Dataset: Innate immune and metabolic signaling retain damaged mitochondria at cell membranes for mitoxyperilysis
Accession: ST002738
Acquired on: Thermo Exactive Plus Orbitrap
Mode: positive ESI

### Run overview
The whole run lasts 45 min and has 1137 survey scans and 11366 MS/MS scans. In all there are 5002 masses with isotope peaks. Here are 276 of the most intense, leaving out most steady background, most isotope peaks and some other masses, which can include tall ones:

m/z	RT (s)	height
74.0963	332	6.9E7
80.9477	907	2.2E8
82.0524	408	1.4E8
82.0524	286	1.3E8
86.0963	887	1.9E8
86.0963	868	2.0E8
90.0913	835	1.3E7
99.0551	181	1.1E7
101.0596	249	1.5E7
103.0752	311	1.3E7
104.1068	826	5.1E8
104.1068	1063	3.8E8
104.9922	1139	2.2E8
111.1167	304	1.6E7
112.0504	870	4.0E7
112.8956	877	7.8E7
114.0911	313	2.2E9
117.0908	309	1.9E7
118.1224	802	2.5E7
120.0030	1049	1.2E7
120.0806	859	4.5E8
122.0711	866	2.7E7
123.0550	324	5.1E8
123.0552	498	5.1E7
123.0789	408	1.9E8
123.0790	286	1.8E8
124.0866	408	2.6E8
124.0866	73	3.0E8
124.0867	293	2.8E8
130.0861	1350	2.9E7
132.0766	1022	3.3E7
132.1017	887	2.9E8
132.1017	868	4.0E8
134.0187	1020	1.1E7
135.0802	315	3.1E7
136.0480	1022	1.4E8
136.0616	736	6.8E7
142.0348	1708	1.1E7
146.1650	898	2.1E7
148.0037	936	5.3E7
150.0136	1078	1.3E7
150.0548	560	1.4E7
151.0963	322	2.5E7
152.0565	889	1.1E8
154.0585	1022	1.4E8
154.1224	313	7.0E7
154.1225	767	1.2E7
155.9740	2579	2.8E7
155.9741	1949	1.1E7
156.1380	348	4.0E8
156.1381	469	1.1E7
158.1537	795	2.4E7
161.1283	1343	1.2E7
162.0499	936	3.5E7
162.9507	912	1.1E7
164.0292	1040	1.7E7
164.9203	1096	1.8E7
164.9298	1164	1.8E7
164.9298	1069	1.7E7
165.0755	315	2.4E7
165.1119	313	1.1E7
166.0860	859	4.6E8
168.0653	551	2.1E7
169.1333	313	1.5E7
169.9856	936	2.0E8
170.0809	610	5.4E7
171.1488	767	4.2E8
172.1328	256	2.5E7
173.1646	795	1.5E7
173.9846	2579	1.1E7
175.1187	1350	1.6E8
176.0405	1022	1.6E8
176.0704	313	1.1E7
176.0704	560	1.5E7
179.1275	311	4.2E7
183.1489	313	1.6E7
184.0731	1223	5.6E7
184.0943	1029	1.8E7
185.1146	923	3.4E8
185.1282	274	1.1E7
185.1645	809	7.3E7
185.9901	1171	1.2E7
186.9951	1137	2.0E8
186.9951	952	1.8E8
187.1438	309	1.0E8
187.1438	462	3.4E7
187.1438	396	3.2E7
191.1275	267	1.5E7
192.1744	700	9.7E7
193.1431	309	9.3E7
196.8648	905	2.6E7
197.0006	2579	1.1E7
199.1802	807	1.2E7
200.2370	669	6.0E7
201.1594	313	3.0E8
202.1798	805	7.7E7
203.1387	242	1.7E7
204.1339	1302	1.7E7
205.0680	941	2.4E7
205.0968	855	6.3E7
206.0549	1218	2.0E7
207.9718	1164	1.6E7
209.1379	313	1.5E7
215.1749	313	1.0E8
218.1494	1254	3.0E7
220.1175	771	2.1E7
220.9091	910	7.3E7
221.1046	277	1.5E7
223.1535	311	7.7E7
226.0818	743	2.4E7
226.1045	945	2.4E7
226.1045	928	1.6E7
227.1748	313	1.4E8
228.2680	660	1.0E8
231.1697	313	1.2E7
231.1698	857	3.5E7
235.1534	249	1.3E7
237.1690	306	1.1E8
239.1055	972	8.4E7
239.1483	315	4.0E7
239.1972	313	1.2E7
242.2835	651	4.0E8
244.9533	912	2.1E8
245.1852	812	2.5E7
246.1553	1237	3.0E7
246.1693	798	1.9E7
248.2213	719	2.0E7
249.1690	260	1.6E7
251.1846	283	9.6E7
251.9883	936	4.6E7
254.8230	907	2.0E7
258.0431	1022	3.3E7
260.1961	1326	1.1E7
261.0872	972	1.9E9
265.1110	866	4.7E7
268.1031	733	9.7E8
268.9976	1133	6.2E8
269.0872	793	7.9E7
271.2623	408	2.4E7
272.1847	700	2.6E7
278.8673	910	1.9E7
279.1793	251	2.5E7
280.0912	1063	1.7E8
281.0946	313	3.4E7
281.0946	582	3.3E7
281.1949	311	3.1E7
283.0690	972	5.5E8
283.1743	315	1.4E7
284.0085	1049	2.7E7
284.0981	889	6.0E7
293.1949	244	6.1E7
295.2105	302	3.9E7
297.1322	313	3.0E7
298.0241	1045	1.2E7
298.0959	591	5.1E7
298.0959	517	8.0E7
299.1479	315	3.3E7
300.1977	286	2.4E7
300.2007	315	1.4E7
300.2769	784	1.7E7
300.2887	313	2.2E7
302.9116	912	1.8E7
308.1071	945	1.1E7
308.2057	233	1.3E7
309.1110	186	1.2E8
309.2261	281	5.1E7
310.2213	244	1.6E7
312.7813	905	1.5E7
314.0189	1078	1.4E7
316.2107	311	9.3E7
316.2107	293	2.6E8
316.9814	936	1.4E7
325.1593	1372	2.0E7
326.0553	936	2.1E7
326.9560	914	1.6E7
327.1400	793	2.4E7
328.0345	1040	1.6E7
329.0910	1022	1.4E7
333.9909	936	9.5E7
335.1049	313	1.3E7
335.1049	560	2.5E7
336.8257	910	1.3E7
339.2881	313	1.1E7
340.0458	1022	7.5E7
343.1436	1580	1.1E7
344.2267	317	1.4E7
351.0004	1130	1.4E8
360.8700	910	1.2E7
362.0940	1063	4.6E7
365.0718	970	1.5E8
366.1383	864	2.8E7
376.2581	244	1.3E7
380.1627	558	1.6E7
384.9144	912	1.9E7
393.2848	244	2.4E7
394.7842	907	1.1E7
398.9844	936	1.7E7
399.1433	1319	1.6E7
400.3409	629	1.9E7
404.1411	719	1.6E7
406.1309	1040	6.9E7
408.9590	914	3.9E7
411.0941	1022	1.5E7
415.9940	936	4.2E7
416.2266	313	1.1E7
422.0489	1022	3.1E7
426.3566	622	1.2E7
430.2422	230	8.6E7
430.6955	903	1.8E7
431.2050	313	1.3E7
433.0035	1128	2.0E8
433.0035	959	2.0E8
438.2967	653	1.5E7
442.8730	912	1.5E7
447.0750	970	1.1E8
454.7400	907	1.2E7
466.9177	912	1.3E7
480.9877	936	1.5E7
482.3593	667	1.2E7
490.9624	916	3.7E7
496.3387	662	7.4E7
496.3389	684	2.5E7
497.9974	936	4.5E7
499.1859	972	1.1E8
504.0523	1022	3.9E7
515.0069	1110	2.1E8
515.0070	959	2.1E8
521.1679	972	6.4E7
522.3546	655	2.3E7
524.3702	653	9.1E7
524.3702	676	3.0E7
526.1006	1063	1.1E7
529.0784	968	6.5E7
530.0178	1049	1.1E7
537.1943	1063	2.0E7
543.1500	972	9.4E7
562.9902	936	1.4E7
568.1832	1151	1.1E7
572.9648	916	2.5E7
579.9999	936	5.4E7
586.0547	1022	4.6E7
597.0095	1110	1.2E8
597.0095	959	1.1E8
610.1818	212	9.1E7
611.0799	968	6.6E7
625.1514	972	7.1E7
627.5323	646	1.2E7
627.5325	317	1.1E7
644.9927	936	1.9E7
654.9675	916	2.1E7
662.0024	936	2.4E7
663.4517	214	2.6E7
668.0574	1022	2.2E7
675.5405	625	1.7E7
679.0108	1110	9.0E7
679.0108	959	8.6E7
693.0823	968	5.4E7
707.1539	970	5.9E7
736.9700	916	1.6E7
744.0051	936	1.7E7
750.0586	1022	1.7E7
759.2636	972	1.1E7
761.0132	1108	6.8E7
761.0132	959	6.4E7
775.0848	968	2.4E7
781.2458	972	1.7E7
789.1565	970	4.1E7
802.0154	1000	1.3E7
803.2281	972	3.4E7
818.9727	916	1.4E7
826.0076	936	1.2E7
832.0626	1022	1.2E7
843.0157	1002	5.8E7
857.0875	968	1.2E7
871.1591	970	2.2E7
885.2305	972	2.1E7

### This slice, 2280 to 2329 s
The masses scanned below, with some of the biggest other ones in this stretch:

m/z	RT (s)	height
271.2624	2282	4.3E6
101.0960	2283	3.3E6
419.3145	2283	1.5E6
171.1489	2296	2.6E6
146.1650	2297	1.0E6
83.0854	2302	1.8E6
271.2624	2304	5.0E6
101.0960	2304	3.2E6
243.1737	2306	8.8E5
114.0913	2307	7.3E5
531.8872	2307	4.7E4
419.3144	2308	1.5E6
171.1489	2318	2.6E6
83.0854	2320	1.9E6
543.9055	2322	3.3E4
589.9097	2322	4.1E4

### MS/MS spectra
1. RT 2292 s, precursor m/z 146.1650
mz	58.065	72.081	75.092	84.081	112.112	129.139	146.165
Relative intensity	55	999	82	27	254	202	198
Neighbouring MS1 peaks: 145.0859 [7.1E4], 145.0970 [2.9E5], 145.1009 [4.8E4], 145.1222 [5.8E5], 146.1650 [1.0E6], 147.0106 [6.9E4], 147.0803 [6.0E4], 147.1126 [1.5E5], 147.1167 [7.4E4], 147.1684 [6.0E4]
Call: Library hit: spermidine; C7H19N3; [M+H]+; NCCCCNCCCN.
Peaks:
- 146.165: C7H20N3+ precursor
- 129.139: C7H17N2+ (NH3 lost)
- 75.092: C3H11N2+ (C4H9N lost)
- 72.081: C4H10N+ (C3H10N2 lost)
- 58.065: C3H8N+ (C4H12N2 lost)

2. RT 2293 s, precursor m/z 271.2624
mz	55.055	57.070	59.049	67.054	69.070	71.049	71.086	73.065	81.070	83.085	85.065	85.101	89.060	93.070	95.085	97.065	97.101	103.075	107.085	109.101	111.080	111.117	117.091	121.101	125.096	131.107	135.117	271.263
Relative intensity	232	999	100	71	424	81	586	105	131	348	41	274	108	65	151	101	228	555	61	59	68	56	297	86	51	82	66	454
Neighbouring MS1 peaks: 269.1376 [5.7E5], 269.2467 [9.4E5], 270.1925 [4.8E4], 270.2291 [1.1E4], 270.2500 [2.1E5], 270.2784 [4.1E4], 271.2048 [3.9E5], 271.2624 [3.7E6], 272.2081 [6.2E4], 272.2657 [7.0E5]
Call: Ion formula C17H35O2+; adduct and structure open.
Peaks:
- 271.263: C17H35O2+ precursor
- 135.117: C10H15+
- 131.107: C7H15O2+ (C10H20 lost)
- 125.096: C8H13O+
- 121.101: C9H13+
- 117.091: C6H13O2+ (C11H22 lost)
- 111.117: C8H15+ (C9H20O2 lost)
- 111.080: C7H11O+
- 109.101: C8H13+
- 107.085: C8H11+
- 103.075: C5H11O2+ (C12H24 lost)
- 97.101: C7H13+ (C10H22O2 lost)
- 97.065: C6H9O+
- 95.085: C7H11+
- 93.070: C7H9+
- 85.101: C6H13+ (C11H22O2 lost)
- 85.065: C5H9O+ (C12H26O lost)
- 83.085: C6H11+ (C11H24O2 lost)
- 81.070: C6H9+
- 73.065: C4H9O+ (C13H26O lost)
- 71.086: C5H11+
- 71.049: C4H7O+
- 69.070: C5H9+
- 67.054: C5H7+
- 59.049: C3H7O+
- 57.070: C4H9+
- 55.055: C4H7+

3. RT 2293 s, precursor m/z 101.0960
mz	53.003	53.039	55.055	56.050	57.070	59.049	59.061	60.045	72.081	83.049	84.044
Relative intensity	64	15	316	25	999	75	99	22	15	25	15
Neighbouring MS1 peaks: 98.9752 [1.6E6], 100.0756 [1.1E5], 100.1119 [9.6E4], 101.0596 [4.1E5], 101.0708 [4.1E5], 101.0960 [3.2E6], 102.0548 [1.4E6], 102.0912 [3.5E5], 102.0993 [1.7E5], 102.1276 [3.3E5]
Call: Likely formula C6H12O ([M+H]+, ion C6H13O+). Likely class: Organooxygen compounds.
Chance of each structure:
- n-Butyl vinyl ether, C=COCCCC as [M+H]+ (0.16)
- 2-Butoxyethanol, CCCCOCCO as [M+H-H2O]+ (0.04)
- 1-ethenoxy-2-methylpropane, C=COCC(C)C as [M+H]+ (0.04)
- 3-methylpentanal, CCC(C)CC=O as [M+H]+ (0.03)
- 3,3-Dimethylbutyraldehyde, CC(C)(C)CC=O as [M+H]+ (0.03)
- something else (0.70)
Peaks:
- 59.049: C3H7O+ (C3H6 lost)
- 57.070: C4H9+ (C2H4O lost)
- 55.055: C4H7+ (C2H6O lost)

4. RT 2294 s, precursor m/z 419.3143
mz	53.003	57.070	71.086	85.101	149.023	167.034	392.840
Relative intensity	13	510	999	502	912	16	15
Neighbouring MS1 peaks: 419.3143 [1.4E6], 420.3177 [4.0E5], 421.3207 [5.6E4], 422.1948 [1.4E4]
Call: Formula only (level 4): ion C26H43O4+; adduct uncertain.
Peaks:
- 149.023: C8H5O3+
- 85.101: C6H13+
- 71.086: C5H11+
- 57.070: C4H9+

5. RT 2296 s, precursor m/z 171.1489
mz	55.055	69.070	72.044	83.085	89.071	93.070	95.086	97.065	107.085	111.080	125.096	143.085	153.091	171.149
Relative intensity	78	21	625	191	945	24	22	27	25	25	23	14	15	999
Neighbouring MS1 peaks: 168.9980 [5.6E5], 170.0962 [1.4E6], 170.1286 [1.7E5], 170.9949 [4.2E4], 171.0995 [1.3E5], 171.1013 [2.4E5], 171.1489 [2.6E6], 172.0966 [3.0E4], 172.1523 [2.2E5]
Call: Likely formula C9H18N2O ([M+H]+, ion C9H19N2O+).
Chance of each structure for C9H18N2O [M+H]+:
- 3-Cyclohexyl-1,1-dimethylurea, CN(C)C(=O)NC1CCCCC1 (0.49)
- something else (0.51)
Peaks:
- 171.149: C9H19N2O+ precursor
- 89.071: C3H9N2O+ (C6H10 lost)
- 83.085: C6H11+ (C3H8N2O lost)
- 72.044: C3H6NO+ (C6H13N lost)
- 55.055: C4H7+ (C5H12N2O lost)

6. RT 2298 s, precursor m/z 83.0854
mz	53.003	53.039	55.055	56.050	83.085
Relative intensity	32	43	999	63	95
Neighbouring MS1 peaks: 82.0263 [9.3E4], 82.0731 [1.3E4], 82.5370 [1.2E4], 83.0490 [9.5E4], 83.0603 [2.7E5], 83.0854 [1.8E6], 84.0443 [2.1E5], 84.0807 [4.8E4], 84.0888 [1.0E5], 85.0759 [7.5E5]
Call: Ion formula C6H11+; adduct and structure open. Possibly formed in the source.
Peaks:
- 83.085: C6H11+ precursor
- 55.055: C4H7+ (C2H4 lost)
- 53.039: C4H5+ (C2H6 lost)

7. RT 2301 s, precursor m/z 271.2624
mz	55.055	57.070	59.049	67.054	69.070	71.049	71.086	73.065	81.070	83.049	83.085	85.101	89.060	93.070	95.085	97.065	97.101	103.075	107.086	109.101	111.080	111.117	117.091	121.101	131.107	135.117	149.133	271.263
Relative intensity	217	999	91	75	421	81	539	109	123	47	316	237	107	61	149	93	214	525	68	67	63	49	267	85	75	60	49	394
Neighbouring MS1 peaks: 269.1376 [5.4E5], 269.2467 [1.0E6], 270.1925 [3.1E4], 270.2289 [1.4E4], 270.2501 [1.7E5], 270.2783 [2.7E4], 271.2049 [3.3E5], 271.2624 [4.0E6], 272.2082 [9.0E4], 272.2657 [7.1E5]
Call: Ion formula C17H35O2+; adduct and structure open.
Peaks:
- 271.263: C17H35O2+ precursor
- 149.133: C11H17+
- 135.117: C10H15+
- 131.107: C7H15O2+ (C10H20 lost)
- 121.101: C9H13+
- 117.091: C6H13O2+ (C11H22 lost)
- 111.117: C8H15+ (C9H20O2 lost)
- 111.080: C7H11O+
- 109.101: C8H13+
- 107.086: C8H11+
- 103.075: C5H11O2+ (C12H24 lost)
- 97.101: C7H13+ (C10H22O2 lost)
- 97.065: C6H9O+
- 95.085: C7H11+
- 93.070: C7H9+
- 85.101: C6H13+ (C11H22O2 lost)
- 83.085: C6H11+ (C11H24O2 lost)
- 83.049: C5H7O+
- 81.070: C6H9+
- 73.065: C4H9O+ (C13H26O lost)
- 71.086: C5H11+
- 71.049: C4H7O+
- 69.070: C5H9+
- 67.054: C5H7+
- 59.049: C3H7O+
- 57.070: C4H9+
- 55.055: C4H7+

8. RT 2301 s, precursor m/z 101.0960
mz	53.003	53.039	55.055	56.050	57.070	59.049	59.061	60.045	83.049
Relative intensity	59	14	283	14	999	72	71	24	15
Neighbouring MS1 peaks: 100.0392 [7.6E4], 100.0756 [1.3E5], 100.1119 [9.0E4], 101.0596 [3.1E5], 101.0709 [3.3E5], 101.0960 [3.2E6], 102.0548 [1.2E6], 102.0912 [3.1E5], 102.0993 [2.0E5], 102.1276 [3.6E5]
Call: Likely formula C6H12O ([M+H]+, ion C6H13O+).
Chance of each structure:
- n-Butyl vinyl ether, C=COCCCC as [M+H]+ (0.16)
- 2-Butoxyethanol, CCCCOCCO as [M+H-H2O]+ (0.04)
- 1-ethenoxy-2-methylpropane, C=COCC(C)C as [M+H]+ (0.04)
- 3-methylpentanal, CCC(C)CC=O as [M+H]+ (0.03)
- 3,3-Dimethylbutyraldehyde, CC(C)(C)CC=O as [M+H]+ (0.03)
- something else (0.70)
Peaks:
- 59.049: C3H7O+ (C3H6 lost)
- 57.070: C4H9+ (C2H4O lost)
- 55.055: C4H7+ (C2H6O lost)

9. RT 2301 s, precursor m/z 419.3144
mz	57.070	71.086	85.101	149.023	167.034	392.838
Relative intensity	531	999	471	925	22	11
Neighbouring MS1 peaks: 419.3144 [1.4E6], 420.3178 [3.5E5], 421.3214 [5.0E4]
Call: Level 4: C26H43O4+.
Peaks:
- 149.023: C8H5O3+
- 85.101: C6H13+
- 71.086: C5H11+
- 57.070: C4H9+

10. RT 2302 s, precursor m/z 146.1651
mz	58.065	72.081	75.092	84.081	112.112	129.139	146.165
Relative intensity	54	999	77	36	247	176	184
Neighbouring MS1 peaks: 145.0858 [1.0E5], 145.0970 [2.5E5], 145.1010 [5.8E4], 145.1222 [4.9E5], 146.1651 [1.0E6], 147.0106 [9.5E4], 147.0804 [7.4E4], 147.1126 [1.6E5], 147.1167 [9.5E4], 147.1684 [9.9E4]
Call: Putatively spermidine (C7H19N3, [M+H]+): C(CN)CNCCCCN.
Peaks:
- 146.165: C7H20N3+ precursor
- 129.139: C7H17N2+ (NH3 lost)
- 75.092: C3H11N2+ (C4H9N lost)
- 72.081: C4H10N+ (C3H10N2 lost)
- 58.065: C3H8N+ (C4H12N2 lost)

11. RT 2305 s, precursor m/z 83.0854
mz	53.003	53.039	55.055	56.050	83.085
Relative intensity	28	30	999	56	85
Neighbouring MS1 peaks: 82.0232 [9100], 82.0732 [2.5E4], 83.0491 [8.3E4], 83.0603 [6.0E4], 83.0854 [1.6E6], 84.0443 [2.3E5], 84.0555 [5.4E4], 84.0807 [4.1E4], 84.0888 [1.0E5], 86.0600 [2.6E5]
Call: Ion formula C6H11+; adduct and structure open. Possibly formed in the source.
Peaks:
- 83.085: C6H11+ precursor
- 55.055: C4H7+ (C2H4 lost)

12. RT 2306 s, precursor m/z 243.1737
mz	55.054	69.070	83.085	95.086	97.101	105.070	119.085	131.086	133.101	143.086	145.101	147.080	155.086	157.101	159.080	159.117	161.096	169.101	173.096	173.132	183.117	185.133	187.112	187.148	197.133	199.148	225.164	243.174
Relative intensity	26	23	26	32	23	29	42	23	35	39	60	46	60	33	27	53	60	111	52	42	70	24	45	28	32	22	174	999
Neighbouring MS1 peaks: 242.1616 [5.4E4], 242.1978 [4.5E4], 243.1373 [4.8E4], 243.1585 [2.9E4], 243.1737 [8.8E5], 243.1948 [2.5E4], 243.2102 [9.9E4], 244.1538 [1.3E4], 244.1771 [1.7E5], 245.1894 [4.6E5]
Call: Ion formula C17H23O+; adduct and structure open.
Chance of each structure:
- falcarindiol, C=CC(O)C#CC#CC(O)C=CCCCCCCC as [M+H-H2O]+ (0.08)
- 1,1,4a,6-tetramethyl-2,3,4,9a-tetrahydrofluoren-9-one, Cc1ccc2c(c1)C1(C)CCCC(C)(C)C1C2=O as [M+H]+ (0.05)
- something else (0.87)
Peaks:
- 243.174: C17H23O+ precursor
- 225.164: C17H21+ (H2O lost)
- 199.148: C15H19+ (C2H4O lost)
- 197.133: C15H17+ (C2H6O lost)
- 187.148: C14H19+ (C3H4O lost)
- 187.112: C13H15O+ (C4H8 lost)
- 185.133: C14H17+ (C3H6O lost)
- 183.117: C14H15+ (C3H8O lost)
- 173.132: C13H17+ (C4H6O lost)
- 173.096: C12H13O+ (C5H10 lost)
- 169.101: C13H13+ (C4H10O lost)
- 161.096: C11H13O+ (C6H10 lost)
- 159.117: C12H15+ (C5H8O lost)
- 159.080: C11H11O+ (C6H12 lost)
- 157.101: C12H13+ (C5H10O lost)
- 155.086: C12H11+ (C5H12O lost)
- 147.080: C10H11O+ (C7H12 lost)
- 145.101: C11H13+ (C6H10O lost)
- 143.086: C11H11+ (C6H12O lost)
- 133.101: C10H13+ (C7H10O lost)
- 131.086: C10H11+ (C7H12O lost)
- 119.085: C9H11+ (C8H12O lost)
- 105.070: C8H9+ (C9H14O lost)
- 97.101: C7H13+ (C10H10O lost)
- 95.086: C7H11+ (C10H12O lost)
- 83.085: C6H11+ (C11H12O lost)
- 69.070: C5H9+ (C12H14O lost)
- 55.054: C4H7+ (C13H16O lost)

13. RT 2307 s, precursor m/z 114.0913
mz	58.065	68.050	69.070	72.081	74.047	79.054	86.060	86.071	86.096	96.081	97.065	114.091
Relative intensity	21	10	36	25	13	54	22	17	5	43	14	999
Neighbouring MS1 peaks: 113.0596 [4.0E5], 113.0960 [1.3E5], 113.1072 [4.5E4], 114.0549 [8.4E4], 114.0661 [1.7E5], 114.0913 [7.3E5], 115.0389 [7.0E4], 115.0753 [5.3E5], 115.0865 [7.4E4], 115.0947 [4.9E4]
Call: Ion formula C6H12NO+; adduct and structure open.
Peaks:
- 114.091: C6H12NO+ precursor
- 97.065: C6H9O+ (NH3 lost)
- 96.081: C6H10N+ (H2O lost)
- 86.096: C5H12N+ (CO lost)
- 86.060: C4H8NO+ (C2H4 lost)
- 79.054: C6H7+ (H2O + NH3 lost)
- 72.081: C4H10N+ (C2H2O lost)
- 69.070: C5H9+ (CH3NO lost)
- 68.050: C4H6N+ (C2H6O lost)
- 58.065: C3H8N+ (C3H4O lost)

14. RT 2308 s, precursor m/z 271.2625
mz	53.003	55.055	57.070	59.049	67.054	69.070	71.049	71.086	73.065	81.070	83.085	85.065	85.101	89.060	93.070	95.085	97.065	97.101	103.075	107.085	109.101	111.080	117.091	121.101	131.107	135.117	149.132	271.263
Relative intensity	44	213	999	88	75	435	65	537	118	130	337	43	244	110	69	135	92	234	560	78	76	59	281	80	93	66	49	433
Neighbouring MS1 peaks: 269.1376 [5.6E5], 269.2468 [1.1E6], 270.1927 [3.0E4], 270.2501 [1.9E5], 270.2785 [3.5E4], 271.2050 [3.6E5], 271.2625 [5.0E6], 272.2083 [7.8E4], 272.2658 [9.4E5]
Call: Ion formula C17H35O2+; adduct and structure open. Likely class: Fatty Acyls.
Peaks:
- 271.263: C17H35O2+ precursor
- 149.132: C11H17+
- 135.117: C10H15+
- 131.107: C7H15O2+ (C10H20 lost)
- 121.101: C9H13+
- 117.091: C6H13O2+ (C11H22 lost)
- 111.080: C7H11O+
- 109.101: C8H13+
- 107.085: C8H11+
- 103.075: C5H11O2+ (C12H24 lost)
- 97.101: C7H13+ (C10H22O2 lost)
- 97.065: C6H9O+
- 95.085: C7H11+
- 93.070: C7H9+
- 85.101: C6H13+ (C11H22O2 lost)
- 85.065: C5H9O+ (C12H26O lost)
- 83.085: C6H11+ (C11H24O2 lost)
- 81.070: C6H9+
- 73.065: C4H9O+ (C13H26O lost)
- 71.086: C5H11+
- 71.049: C4H7O+
- 69.070: C5H9+
- 67.054: C5H7+
- 59.049: C3H7O+
- 57.070: C4H9+
- 55.055: C4H7+

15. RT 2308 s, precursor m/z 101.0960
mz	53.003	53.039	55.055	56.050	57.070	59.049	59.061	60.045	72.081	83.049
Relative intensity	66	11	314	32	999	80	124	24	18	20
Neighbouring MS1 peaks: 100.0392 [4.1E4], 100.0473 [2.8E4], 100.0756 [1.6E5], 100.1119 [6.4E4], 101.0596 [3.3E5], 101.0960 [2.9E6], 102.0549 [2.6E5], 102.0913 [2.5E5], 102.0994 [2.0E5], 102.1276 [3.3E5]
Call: Likely formula C6H12O ([M+H]+, ion C6H13O+).
Chance of each structure:
- n-Butyl vinyl ether, C=COCCCC as [M+H]+ (0.16)
- 2-Butoxyethanol, CCCCOCCO as [M+H-H2O]+ (0.04)
- 1-ethenoxy-2-methylpropane, C=COCC(C)C as [M+H]+ (0.04)
- 3-methylpentanal, CCC(C)CC=O as [M+H]+ (0.03)
- 3,3-Dimethylbutyraldehyde, CC(C)(C)CC=O as [M+H]+ (0.03)
- something else (0.70)
Peaks:
- 59.049: C3H7O+ (C3H6 lost)
- 57.070: C4H9+ (C2H4O lost)
- 55.055: C4H7+ (C2H6O lost)

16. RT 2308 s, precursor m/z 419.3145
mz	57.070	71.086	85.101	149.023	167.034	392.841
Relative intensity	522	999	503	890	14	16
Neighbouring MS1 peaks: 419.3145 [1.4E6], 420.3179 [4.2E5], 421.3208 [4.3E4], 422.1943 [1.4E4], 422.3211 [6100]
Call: Formula only (level 4): ion C26H43O4+; adduct uncertain.
Peaks:
- 149.023: C8H5O3+
- 85.101: C6H13+
- 71.086: C5H11+
- 57.070: C4H9+

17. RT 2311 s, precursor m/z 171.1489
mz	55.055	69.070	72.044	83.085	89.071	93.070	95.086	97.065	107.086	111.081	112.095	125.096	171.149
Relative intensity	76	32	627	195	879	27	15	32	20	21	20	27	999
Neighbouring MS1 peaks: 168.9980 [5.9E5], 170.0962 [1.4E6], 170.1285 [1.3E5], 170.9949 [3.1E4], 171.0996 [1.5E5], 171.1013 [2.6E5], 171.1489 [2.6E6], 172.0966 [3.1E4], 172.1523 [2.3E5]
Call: Likely formula C9H18N2O ([M+H]+, ion C9H19N2O+).
Chance of each structure for C9H18N2O [M+H]+:
- 3-Cyclohexyl-1,1-dimethylurea, CN(C)C(=O)NC1CCCCC1 (0.28)
- something else (0.72)
Peaks:
- 171.149: C9H19N2O+ precursor
- 89.071: C3H9N2O+ (C6H10 lost)
- 83.085: C6H11+ (C3H8N2O lost)
- 72.044: C3H6NO+ (C6H13N lost)
- 55.055: C4H7+ (C5H12N2O lost)

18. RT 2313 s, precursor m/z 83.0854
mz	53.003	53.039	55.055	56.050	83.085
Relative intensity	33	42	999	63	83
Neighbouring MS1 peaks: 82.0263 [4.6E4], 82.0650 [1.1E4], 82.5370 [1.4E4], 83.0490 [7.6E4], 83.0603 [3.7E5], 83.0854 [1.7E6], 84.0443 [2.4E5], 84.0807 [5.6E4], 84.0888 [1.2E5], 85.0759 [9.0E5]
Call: Ion formula C6H11+; adduct and structure open. Possibly formed in the source.
Peaks:
- 83.085: C6H11+ precursor
- 55.055: C4H7+ (C2H4 lost)
- 53.039: C4H5+ (C2H6 lost)

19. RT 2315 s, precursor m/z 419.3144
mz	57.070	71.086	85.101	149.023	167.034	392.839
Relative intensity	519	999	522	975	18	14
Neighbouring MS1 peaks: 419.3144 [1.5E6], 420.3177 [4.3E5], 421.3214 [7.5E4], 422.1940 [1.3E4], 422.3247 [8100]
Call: The ion is best explained as C26H43O4+.
Peaks:
- 149.023: C8H5O3+
- 85.101: C6H13+
- 71.086: C5H11+
- 57.070: C4H9+

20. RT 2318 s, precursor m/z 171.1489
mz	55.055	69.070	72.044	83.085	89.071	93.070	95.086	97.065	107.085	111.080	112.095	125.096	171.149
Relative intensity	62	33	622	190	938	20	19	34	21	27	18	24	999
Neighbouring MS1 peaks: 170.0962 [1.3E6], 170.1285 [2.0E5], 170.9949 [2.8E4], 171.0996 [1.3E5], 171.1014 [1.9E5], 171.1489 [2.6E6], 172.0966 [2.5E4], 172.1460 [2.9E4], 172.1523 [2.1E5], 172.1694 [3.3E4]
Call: Likely formula C9H18N2O ([M+H]+, ion C9H19N2O+).
Chance of each structure for C9H18N2O [M+H]+:
- 3-Cyclohexyl-1,1-dimethylurea, CN(C)C(=O)NC1CCCCC1 (0.28)
- something else (0.72)
Peaks:
- 171.149: C9H19N2O+ precursor
- 89.071: C3H9N2O+ (C6H10 lost)
- 83.085: C6H11+ (C3H8N2O lost)
- 72.044: C3H6NO+ (C6H13N lost)
- 55.055: C4H7+ (C5H12N2O lost)

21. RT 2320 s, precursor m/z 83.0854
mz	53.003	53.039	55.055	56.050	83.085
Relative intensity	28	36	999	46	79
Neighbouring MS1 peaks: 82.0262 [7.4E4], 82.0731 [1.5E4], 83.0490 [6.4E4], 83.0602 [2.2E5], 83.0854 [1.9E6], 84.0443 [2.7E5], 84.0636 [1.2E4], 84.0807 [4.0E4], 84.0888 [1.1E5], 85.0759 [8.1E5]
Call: Ion formula C6H11+; adduct and structure open. Possibly formed in the source.
Peaks:
- 83.085: C6H11+ precursor
- 55.055: C4H7+ (C2H4 lost)

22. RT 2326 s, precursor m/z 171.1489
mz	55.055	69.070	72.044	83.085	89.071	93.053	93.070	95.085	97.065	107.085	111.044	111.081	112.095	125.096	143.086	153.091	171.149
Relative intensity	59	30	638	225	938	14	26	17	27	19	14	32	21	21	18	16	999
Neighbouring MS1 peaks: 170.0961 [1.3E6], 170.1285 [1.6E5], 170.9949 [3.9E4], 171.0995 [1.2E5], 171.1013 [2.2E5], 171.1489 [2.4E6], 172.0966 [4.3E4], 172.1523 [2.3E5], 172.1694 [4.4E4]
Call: Likely formula C9H18N2O ([M+H]+, ion C9H19N2O+).
Chance of each structure for C9H18N2O [M+H]+:
- 3-Cyclohexyl-1,1-dimethylurea, CN(C)C(=O)NC1CCCCC1 (0.49)
- something else (0.51)
Peaks:
- 171.149: C9H19N2O+ precursor
- 89.071: C3H9N2O+ (C6H10 lost)
- 83.085: C6H11+ (C3H8N2O lost)
- 72.044: C3H6NO+ (C6H13N lost)
- 55.055: C4H7+ (C5H12N2O lost)

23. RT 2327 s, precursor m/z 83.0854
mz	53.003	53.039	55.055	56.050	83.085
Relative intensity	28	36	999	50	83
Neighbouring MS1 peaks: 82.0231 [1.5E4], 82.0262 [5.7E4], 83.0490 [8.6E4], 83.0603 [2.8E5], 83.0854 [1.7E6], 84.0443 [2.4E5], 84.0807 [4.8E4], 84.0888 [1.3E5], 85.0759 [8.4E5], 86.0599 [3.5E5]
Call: Ion formula C6H11+; adduct and structure open. Possibly formed in the source.
Peaks:
- 83.085: C6H11+ precursor
- 55.055: C4H7+ (C2H4 lost)

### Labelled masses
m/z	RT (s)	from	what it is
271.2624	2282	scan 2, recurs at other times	C17H35O2+ (perhaps background, or a peak's tail)
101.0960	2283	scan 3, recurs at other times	probably C6H12O [M+H]+ (perhaps background, or a peak's tail)
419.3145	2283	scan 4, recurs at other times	C26H43O4+ (perhaps background, or a peak's tail)
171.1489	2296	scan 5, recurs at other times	probably C9H18N2O [M+H]+ (perhaps background, or a peak's tail)
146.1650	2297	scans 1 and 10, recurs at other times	putatively spermidine, C7H19N3 [M+H]+ (perhaps background, or a peak's tail)
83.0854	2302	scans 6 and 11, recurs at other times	C6H11+ (perhaps background, or a peak's tail)
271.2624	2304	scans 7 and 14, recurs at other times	C17H35O2+ (perhaps background, or a peak's tail)
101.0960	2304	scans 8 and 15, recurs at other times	probably C6H12O [M+H]+ (perhaps background, or a peak's tail)
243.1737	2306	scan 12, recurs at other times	C17H23O+ (perhaps background, or a peak's tail)
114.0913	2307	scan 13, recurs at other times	C6H12NO+ (perhaps background, or a peak's tail)
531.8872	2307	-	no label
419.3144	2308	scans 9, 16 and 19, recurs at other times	C26H43O4+ (perhaps background, or a peak's tail)
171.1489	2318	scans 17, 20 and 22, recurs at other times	probably C9H18N2O [M+H]+ (perhaps background, or a peak's tail)
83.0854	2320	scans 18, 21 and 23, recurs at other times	C6H11+ (perhaps background, or a peak's tail)
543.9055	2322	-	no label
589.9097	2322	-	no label